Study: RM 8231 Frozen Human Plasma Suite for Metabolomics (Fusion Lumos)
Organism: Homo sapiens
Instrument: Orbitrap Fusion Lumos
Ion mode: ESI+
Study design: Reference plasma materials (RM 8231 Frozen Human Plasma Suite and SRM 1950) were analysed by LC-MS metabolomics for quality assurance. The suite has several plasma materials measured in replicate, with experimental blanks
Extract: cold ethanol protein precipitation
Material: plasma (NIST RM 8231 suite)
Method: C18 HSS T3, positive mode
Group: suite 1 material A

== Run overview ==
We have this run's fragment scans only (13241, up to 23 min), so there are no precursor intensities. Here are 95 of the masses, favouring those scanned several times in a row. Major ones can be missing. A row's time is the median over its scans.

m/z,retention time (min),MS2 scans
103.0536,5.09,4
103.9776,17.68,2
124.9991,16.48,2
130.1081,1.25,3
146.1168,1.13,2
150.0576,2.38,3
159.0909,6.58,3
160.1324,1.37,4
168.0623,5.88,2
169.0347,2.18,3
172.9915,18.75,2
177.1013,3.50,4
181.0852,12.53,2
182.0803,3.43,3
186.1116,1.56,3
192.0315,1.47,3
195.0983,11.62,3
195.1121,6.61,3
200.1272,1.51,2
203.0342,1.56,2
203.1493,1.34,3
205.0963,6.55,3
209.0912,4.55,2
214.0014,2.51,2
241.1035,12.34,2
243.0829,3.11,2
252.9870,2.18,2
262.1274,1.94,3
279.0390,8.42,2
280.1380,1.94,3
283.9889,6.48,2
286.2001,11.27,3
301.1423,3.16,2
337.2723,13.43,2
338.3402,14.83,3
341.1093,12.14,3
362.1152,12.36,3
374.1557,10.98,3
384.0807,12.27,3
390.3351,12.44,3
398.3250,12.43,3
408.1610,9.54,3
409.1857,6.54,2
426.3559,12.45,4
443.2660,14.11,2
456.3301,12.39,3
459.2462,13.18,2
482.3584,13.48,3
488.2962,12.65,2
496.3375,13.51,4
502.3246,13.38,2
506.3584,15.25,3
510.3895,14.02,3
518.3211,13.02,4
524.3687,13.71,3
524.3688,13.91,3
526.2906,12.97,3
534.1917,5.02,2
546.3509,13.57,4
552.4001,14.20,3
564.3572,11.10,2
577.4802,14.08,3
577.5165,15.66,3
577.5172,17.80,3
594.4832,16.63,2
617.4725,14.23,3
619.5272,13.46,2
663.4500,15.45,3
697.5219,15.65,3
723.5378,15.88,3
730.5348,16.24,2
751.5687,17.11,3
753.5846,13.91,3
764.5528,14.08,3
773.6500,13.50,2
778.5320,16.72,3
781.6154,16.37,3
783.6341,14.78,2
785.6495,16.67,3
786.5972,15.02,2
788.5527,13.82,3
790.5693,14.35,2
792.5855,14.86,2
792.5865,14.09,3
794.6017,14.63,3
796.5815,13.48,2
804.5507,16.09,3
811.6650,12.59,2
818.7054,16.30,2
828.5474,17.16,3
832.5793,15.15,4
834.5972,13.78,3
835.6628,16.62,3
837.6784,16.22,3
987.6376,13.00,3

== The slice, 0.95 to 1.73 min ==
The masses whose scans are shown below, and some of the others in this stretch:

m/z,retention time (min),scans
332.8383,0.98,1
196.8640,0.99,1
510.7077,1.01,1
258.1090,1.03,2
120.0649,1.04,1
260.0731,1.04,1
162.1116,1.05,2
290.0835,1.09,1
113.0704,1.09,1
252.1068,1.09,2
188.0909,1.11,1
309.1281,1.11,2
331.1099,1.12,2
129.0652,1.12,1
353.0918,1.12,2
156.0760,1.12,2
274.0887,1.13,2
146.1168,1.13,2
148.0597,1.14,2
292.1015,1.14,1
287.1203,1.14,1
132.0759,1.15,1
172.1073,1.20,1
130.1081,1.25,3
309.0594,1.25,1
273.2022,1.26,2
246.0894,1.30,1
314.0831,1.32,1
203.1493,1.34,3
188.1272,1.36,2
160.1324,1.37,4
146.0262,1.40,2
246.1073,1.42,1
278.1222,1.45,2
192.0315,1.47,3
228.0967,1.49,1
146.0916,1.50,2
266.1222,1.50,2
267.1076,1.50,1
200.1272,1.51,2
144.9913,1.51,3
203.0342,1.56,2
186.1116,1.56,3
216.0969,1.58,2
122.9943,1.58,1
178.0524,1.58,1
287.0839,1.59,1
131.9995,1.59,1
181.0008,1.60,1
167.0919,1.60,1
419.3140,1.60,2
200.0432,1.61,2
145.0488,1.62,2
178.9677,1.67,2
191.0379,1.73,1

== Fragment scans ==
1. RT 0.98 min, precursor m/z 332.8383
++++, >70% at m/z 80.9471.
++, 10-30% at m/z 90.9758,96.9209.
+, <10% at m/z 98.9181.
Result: Reads as inorganic or metal-containing ion. (p = 0.80)

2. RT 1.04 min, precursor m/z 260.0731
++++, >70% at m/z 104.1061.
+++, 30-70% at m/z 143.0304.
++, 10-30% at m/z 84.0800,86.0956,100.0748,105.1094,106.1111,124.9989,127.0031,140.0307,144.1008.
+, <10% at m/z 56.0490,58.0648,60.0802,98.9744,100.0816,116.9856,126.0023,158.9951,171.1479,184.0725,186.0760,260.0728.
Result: Low-mass fragments fit 104.1061 C5H14NO+, 100.0748 C5H10NO+, 60.0802 C3H10N+. Candidate ion formulas, none certain: C8H15NNaO7+, score 0.19. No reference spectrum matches.

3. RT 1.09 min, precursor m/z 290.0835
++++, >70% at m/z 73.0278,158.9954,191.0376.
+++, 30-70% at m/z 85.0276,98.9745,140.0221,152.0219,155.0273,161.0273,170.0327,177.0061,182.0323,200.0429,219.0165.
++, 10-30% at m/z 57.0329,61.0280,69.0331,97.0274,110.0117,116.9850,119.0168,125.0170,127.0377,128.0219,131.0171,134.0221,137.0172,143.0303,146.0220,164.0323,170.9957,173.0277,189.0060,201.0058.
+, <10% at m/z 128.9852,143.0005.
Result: Low-mass fragments fit 127.0377 C6H7O3+, 97.0274 C5H5O2+, 85.0276 C4H5O2+, 73.0278 C3H5O2+, 69.0331 C4H5O+, 61.0280 C2H5O2+, 57.0329 C3H5O+. Formula: undetermined. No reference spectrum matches.

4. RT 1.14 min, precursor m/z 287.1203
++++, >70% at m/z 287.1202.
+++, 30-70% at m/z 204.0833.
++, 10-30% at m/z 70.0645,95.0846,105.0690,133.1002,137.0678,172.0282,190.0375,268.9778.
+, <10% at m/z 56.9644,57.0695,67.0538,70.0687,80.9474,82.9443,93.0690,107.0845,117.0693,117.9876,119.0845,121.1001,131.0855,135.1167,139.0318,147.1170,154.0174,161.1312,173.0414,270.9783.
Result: Low-mass fragments fit 161.1312 C12H17+, 133.1002 C10H13+, 121.1001 C9H13+, 119.0845 C9H11+, 117.0693 C9H9+, 107.0845 C8H11+, 105.0690 C8H9+, 95.0846 C7H11+, 93.0690 C7H9+, 70.0645 C4H8N+, 67.0538 C5H7+, 57.0695 C4H9+. Formula: undetermined. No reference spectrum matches.

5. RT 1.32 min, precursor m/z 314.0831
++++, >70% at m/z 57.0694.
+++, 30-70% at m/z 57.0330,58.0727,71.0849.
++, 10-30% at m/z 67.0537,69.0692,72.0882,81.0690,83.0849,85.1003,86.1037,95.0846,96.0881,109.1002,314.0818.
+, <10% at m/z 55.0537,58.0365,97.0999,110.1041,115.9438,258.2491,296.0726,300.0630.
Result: The ion is C11H17NNaO8+. This ion alone may not settle the call. (p = 0.92).
Assigned peaks: m/z 55.0537 C4H7+; m/z 57.0330 C3H5O+; m/z 57.0694 C4H9+; m/z 67.0537 C5H7+; m/z 69.0692 C5H9+; m/z 71.0849 C5H11+; m/z 81.0690 C6H9+; m/z 83.0849 C6H11+; m/z 85.1003 C6H13+; m/z 95.0846 C7H11+; m/z 97.0999 C7H13+; m/z 109.1002 C8H13+; m/z 296.0726 C11H15NNaO7+ (loss of H2O); m/z 314.0818 C11H17NNaO8+ precursor

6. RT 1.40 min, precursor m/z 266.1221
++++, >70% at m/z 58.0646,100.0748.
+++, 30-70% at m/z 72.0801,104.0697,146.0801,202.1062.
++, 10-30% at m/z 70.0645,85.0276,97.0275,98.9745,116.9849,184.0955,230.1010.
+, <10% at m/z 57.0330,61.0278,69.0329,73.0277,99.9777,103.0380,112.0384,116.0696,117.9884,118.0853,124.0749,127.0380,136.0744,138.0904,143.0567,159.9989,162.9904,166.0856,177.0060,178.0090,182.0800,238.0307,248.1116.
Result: The ion is C10H20NO7+. (p = 1.00).
Assigned peaks: m/z 57.0330 C3H5O+; m/z 58.0646 C3H8N+; m/z 61.0278 C2H5O2+; m/z 69.0329 C4H5O+; m/z 70.0645 C4H8N+; m/z 72.0801 C4H10N+; m/z 73.0277 C3H5O2+; m/z 85.0276 C4H5O2+; m/z 97.0275 C5H5O2+; m/z 100.0748 C5H10NO+; m/z 103.0380 C4H7O3+; m/z 104.0697 C4H10NO2+; m/z 112.0384 C5H6NO2+; m/z 116.0696 C5H10NO2+; m/z 118.0853 C5H12NO2+; m/z 127.0380 C6H7O3+; m/z 136.0744 C8H10NO+; m/z 146.0801 C6H12NO3+; m/z 166.0856 C9H12NO2+; m/z 182.0800 C9H12NO3+; m/z 184.0955 C9H14NO3+; m/z 202.1062 C9H16NO4+ (loss of CH2O2 + H2O); m/z 230.1010 C10H16NO5+ (loss of 2 H2O); m/z 248.1116 C10H18NO6+ (loss of H2O)

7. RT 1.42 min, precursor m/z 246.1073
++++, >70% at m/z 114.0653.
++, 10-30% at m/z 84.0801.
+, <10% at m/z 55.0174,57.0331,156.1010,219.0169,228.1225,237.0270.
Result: C9H16N3O5+; most likely C9H15N3O5 as [M+H]+. No structure assigned. (p = 0.89).
Assigned peaks: m/z 84.0801 C5H10N+; m/z 114.0653 C4H8N3O+

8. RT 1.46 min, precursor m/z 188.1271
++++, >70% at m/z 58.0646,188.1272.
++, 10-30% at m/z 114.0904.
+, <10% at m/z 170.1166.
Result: The ion is C9H18NO3+. (p = 0.99).
Assigned peaks: m/z 58.0646 C3H8N+; m/z 114.0904 C6H12NO+ (loss of C3H6O2); m/z 170.1166 C9H16NO2+ (loss of H2O); m/z 188.1272 C9H18NO3+ precursor

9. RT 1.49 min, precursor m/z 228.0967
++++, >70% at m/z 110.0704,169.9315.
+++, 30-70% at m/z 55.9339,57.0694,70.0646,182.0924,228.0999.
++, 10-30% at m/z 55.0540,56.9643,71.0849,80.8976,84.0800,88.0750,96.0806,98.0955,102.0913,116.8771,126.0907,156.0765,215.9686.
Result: The ion is C9H14N3O4+. This ion alone may not settle the call. (p = 0.91).
Assigned peaks: m/z 55.0540 C4H7+; m/z 57.0694 C4H9+; m/z 70.0646 C4H8N+; m/z 71.0849 C5H11+; m/z 84.0800 C5H10N+; m/z 88.0750 C4H10NO+; m/z 96.0806 C6H10N+; m/z 98.0955 C6H12N+; m/z 102.0913 C5H12NO+; m/z 110.0704 C5H8N3+; m/z 126.0907 C7H12NO+; m/z 156.0765 C6H10N3O2+ (loss of C3H4O2)

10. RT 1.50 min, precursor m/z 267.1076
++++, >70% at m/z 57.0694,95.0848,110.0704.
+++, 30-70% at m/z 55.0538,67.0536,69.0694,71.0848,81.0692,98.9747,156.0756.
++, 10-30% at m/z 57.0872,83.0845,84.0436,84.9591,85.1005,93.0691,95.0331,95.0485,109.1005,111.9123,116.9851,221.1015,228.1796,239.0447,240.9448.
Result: C11H15N4O4+; most likely C11H14N4O4 as [M+H]+. No structure assigned. (p = 0.73). Likely class: Carboxylic acids and derivatives.
Candidates for C11H14N4O4 [M+H]+, with the chance of each: O=C1CCC(C(=O)NC(Cc2cnc[nH]2)C(=O)O)N1 10%; other 90%
Assigned peaks: m/z 55.0538 C4H7+; m/z 57.0694 C4H9+; m/z 67.0536 C5H7+; m/z 69.0694 C5H9+; m/z 71.0848 C5H11+; m/z 81.0692 C6H9+; m/z 83.0845 C6H11+; m/z 84.0436 C4H6NO+; m/z 93.0691 C7H9+; m/z 95.0331 C2H7O4+; m/z 95.0485 C6H7O+; m/z 95.0848 C7H11+; m/z 109.1005 C8H13+; m/z 110.0704 C5H8N3+; m/z 156.0756 C6H10N3O2+; m/z 221.1015 C10H13N4O2+ (loss of CH2O2)

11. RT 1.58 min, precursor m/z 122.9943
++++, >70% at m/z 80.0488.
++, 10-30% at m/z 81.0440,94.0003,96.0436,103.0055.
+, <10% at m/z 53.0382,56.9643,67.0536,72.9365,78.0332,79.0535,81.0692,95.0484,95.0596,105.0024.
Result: Formula: undetermined. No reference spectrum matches.

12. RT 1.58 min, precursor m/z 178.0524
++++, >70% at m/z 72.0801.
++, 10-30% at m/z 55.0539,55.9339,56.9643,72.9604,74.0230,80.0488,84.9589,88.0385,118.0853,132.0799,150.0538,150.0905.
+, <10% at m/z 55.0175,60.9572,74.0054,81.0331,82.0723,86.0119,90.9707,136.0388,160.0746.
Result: Tentatively 2-amino-3-prop-2-enylsulfinylpropanoic acid, C=CC[S+]([O-])CC(N)C(=O)O (C6H11NO3S, [M+H]+). (p = 0.52).
Candidates for C6H11NO3S [M+H]+, with the chance of each: 2-amino-3-prop-2-enylsulfinylpropanoic acid, C=CC[S+]([O-])CC(N)C(=O)O 52%; other 48%
Assigned peaks: m/z 55.0175 C3H3O+; m/z 55.0539 C4H7+; m/z 72.0801 C4H10N+; m/z 74.0054 C2H4NS+; m/z 74.0230 C2H4NO2+; m/z 80.0488 C5H6N+; m/z 81.0331 C5H5O+; m/z 88.0385 C3H6NO2+ (loss of C3H6OS); m/z 118.0853 C5H12NO2+ (loss of COS)

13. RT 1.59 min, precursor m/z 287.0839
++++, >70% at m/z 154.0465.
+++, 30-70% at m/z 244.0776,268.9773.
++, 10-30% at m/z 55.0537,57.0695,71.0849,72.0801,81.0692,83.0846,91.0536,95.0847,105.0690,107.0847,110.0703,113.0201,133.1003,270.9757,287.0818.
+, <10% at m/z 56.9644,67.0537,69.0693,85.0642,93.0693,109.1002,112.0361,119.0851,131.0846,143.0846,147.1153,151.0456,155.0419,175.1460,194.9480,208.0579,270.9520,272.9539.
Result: Ion formula probably C9H16N2NaO7+. (p = 0.78).
Assigned peaks: m/z 55.0537 C4H7+; m/z 57.0695 C4H9+; m/z 67.0537 C5H7+; m/z 69.0693 C5H9+; m/z 71.0849 C5H11+; m/z 72.0801 C4H10N+; m/z 81.0692 C6H9+; m/z 83.0846 C6H11+; m/z 85.0642 C5H9O+; m/z 91.0536 C7H7+; m/z 93.0693 C7H9+; m/z 95.0847 C7H11+; m/z 105.0690 C8H9+; m/z 107.0847 C8H11+; m/z 109.1002 C8H13+; m/z 112.0361 C3H7NNaO2+; m/z 113.0201 C3H6NaO3+; m/z 119.0851 C9H11+; m/z 154.0465 C5H9NNaO3+; m/z 155.0419 C4H8N2NaO3+; m/z 244.0776 C8H15NNaO6+ (loss of HNCO); m/z 287.0818 C9H16N2NaO7+ precursor

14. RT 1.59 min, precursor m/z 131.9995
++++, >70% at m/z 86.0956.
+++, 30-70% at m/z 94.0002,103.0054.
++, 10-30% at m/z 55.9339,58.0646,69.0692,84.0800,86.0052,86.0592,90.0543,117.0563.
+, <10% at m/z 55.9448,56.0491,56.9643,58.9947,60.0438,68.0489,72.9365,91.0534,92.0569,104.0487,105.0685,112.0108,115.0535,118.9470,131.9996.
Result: Formula: undetermined. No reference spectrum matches.

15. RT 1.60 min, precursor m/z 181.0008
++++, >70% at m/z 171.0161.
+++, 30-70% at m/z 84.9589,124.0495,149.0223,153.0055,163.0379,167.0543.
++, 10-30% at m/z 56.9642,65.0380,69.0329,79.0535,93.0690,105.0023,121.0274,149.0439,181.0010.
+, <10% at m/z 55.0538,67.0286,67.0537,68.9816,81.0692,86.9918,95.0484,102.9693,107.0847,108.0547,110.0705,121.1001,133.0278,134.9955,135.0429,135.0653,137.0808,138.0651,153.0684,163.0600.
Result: Mass differences fit CO to 153.0055. Low-mass fragments fit 67.0286 C3H3N2+. Formula: undetermined. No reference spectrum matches.

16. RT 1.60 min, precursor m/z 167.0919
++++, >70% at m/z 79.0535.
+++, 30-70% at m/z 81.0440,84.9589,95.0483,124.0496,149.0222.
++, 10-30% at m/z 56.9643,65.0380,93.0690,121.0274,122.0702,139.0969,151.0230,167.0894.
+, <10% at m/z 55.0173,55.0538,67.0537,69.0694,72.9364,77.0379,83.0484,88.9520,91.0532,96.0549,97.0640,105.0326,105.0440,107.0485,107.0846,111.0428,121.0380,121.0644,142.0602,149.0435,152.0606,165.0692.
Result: C7H11N4O+; most likely C7H10N4O as [M+H]+. No structure assigned. A better scan would help confirm this. (p = 0.74).
Candidates for C7H10N4O [M+H]+, with the chance of each: 4-amino-5-formamidomethyl-2-methylpyrimidine, Cc1ncc(CNC=O)c(N)n1 23%; Cc1cnc(CNC=O)nc1N (in silico) 4%; 3-methyl-7,8-dihydro-4H-imidazo[4,5-d][1,3]diazepin-8-ol, Cn1cnc2c1NC=NCC2O 4%; other 69%
Assigned peaks: m/z 55.0173 C3H3O+; m/z 55.0538 C4H7+; m/z 65.0380 C5H5+; m/z 67.0537 C5H7+; m/z 69.0694 C5H9+ (loss of C2H2N4O); m/z 81.0440 C4H5N2+ (loss of C3H6N2O); m/z 96.0549 C4H6N3+ (loss of C3H5NO); m/z 105.0440 C6H5N2+ (loss of CH6N2O); m/z 121.0380 C6H5N2O+ (loss of CH6N2); m/z 122.0702 C6H8N3+ (loss of CH3NO); m/z 124.0496 C5H6N3O+ (loss of C2H5N); m/z 139.0969 C6H11N4+ (loss of CO)

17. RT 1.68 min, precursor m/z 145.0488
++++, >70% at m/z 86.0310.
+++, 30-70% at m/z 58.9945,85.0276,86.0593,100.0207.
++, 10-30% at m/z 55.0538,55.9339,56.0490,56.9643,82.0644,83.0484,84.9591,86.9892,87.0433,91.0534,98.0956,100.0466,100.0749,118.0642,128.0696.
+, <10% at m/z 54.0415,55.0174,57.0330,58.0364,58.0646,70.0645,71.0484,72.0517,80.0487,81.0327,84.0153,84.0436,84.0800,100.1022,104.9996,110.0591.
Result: The ion is C6H9O4+. Possibly formed in the source. Some main peaks are unassigned, so the spectrum may be mixed.

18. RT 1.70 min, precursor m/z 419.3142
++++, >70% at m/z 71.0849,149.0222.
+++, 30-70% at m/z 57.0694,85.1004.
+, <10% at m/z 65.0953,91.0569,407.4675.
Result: Candidate ion formulas, none certain: C26H43O4+, score 0.83. Top candidate: [M+H]+ of C26H42O4. Assuming C26H43O4+: fragment formulas: 149.0222 C8H5O3+, 85.1004 C6H13+, 71.0849 C5H11+, 57.0694 C4H9+. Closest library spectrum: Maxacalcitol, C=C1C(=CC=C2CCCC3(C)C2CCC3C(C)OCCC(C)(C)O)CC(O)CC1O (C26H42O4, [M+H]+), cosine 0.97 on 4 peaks; too weak to name it.

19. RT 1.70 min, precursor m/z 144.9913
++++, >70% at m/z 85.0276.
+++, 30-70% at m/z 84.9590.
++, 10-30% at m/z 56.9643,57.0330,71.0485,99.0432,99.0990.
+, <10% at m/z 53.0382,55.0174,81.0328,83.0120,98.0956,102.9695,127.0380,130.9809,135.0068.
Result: Low-mass fragments fit 83.0120 C4H3O2+. Formula: undetermined. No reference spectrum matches.

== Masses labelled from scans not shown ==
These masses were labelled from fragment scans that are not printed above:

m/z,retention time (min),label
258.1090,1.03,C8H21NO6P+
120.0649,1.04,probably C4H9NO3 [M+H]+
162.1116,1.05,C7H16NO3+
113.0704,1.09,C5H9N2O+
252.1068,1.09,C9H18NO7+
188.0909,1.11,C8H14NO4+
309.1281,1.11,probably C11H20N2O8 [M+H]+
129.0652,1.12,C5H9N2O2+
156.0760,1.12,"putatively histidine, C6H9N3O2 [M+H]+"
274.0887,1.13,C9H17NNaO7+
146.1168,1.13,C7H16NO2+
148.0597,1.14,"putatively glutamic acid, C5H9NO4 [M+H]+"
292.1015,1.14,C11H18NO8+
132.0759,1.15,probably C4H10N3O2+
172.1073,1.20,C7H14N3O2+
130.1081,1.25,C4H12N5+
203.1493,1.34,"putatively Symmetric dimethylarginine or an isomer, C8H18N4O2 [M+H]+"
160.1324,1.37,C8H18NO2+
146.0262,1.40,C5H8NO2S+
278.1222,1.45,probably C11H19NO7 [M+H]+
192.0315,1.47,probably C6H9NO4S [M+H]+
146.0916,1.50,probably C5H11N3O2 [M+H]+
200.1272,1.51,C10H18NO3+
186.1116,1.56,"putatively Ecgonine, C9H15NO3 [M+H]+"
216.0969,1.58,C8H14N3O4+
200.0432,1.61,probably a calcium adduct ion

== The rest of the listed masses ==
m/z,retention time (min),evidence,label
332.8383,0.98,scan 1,probably an inorganic or metal-containing ion
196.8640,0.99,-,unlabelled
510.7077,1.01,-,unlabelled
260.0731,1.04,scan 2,unlabelled
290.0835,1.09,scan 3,unlabelled
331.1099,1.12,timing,probably [M+Na]+ of the molecule that gives 309.1281 (C11H20N2O8)
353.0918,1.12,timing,probably [M+2Na-H]+ of the molecule that gives 309.1281 (C11H20N2O8)
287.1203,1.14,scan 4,unlabelled
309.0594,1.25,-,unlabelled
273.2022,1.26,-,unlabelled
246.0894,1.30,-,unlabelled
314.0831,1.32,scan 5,probably C11H17NNaO8+
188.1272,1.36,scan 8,C9H18NO3+
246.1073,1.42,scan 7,probably C9H15N3O5 [M+H]+
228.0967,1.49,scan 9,probably C9H14N3O4+
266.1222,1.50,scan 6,C10H20NO7+
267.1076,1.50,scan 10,probably C11H14N4O4 [M+H]+
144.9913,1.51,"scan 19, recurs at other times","unlabelled (perhaps background, or a peak's tail)"
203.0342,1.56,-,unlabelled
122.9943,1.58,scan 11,unlabelled
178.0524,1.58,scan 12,"tentatively 2-amino-3-prop-2-enylsulfinylpropanoic acid, C6H11NO3S [M+H]+"
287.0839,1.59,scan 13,tentatively C9H16N2NaO7+
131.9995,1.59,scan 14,unlabelled
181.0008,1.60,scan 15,unlabelled
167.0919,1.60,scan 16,probably C7H10N4O [M+H]+
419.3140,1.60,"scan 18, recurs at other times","unlabelled (perhaps background, or a peak's tail)"
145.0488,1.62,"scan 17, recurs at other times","probably C6H9O4+ (the spectrum may be mixed) (perhaps background, or a peak's tail)"
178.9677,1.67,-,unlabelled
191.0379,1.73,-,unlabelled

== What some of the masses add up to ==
- At 1.11 min, 3 masses probably come from one molecule, C11H20N2O8: 309.1281 [M+H]+, 331.1099 [M+Na]+ and 353.0918 [M+2Na-H]+.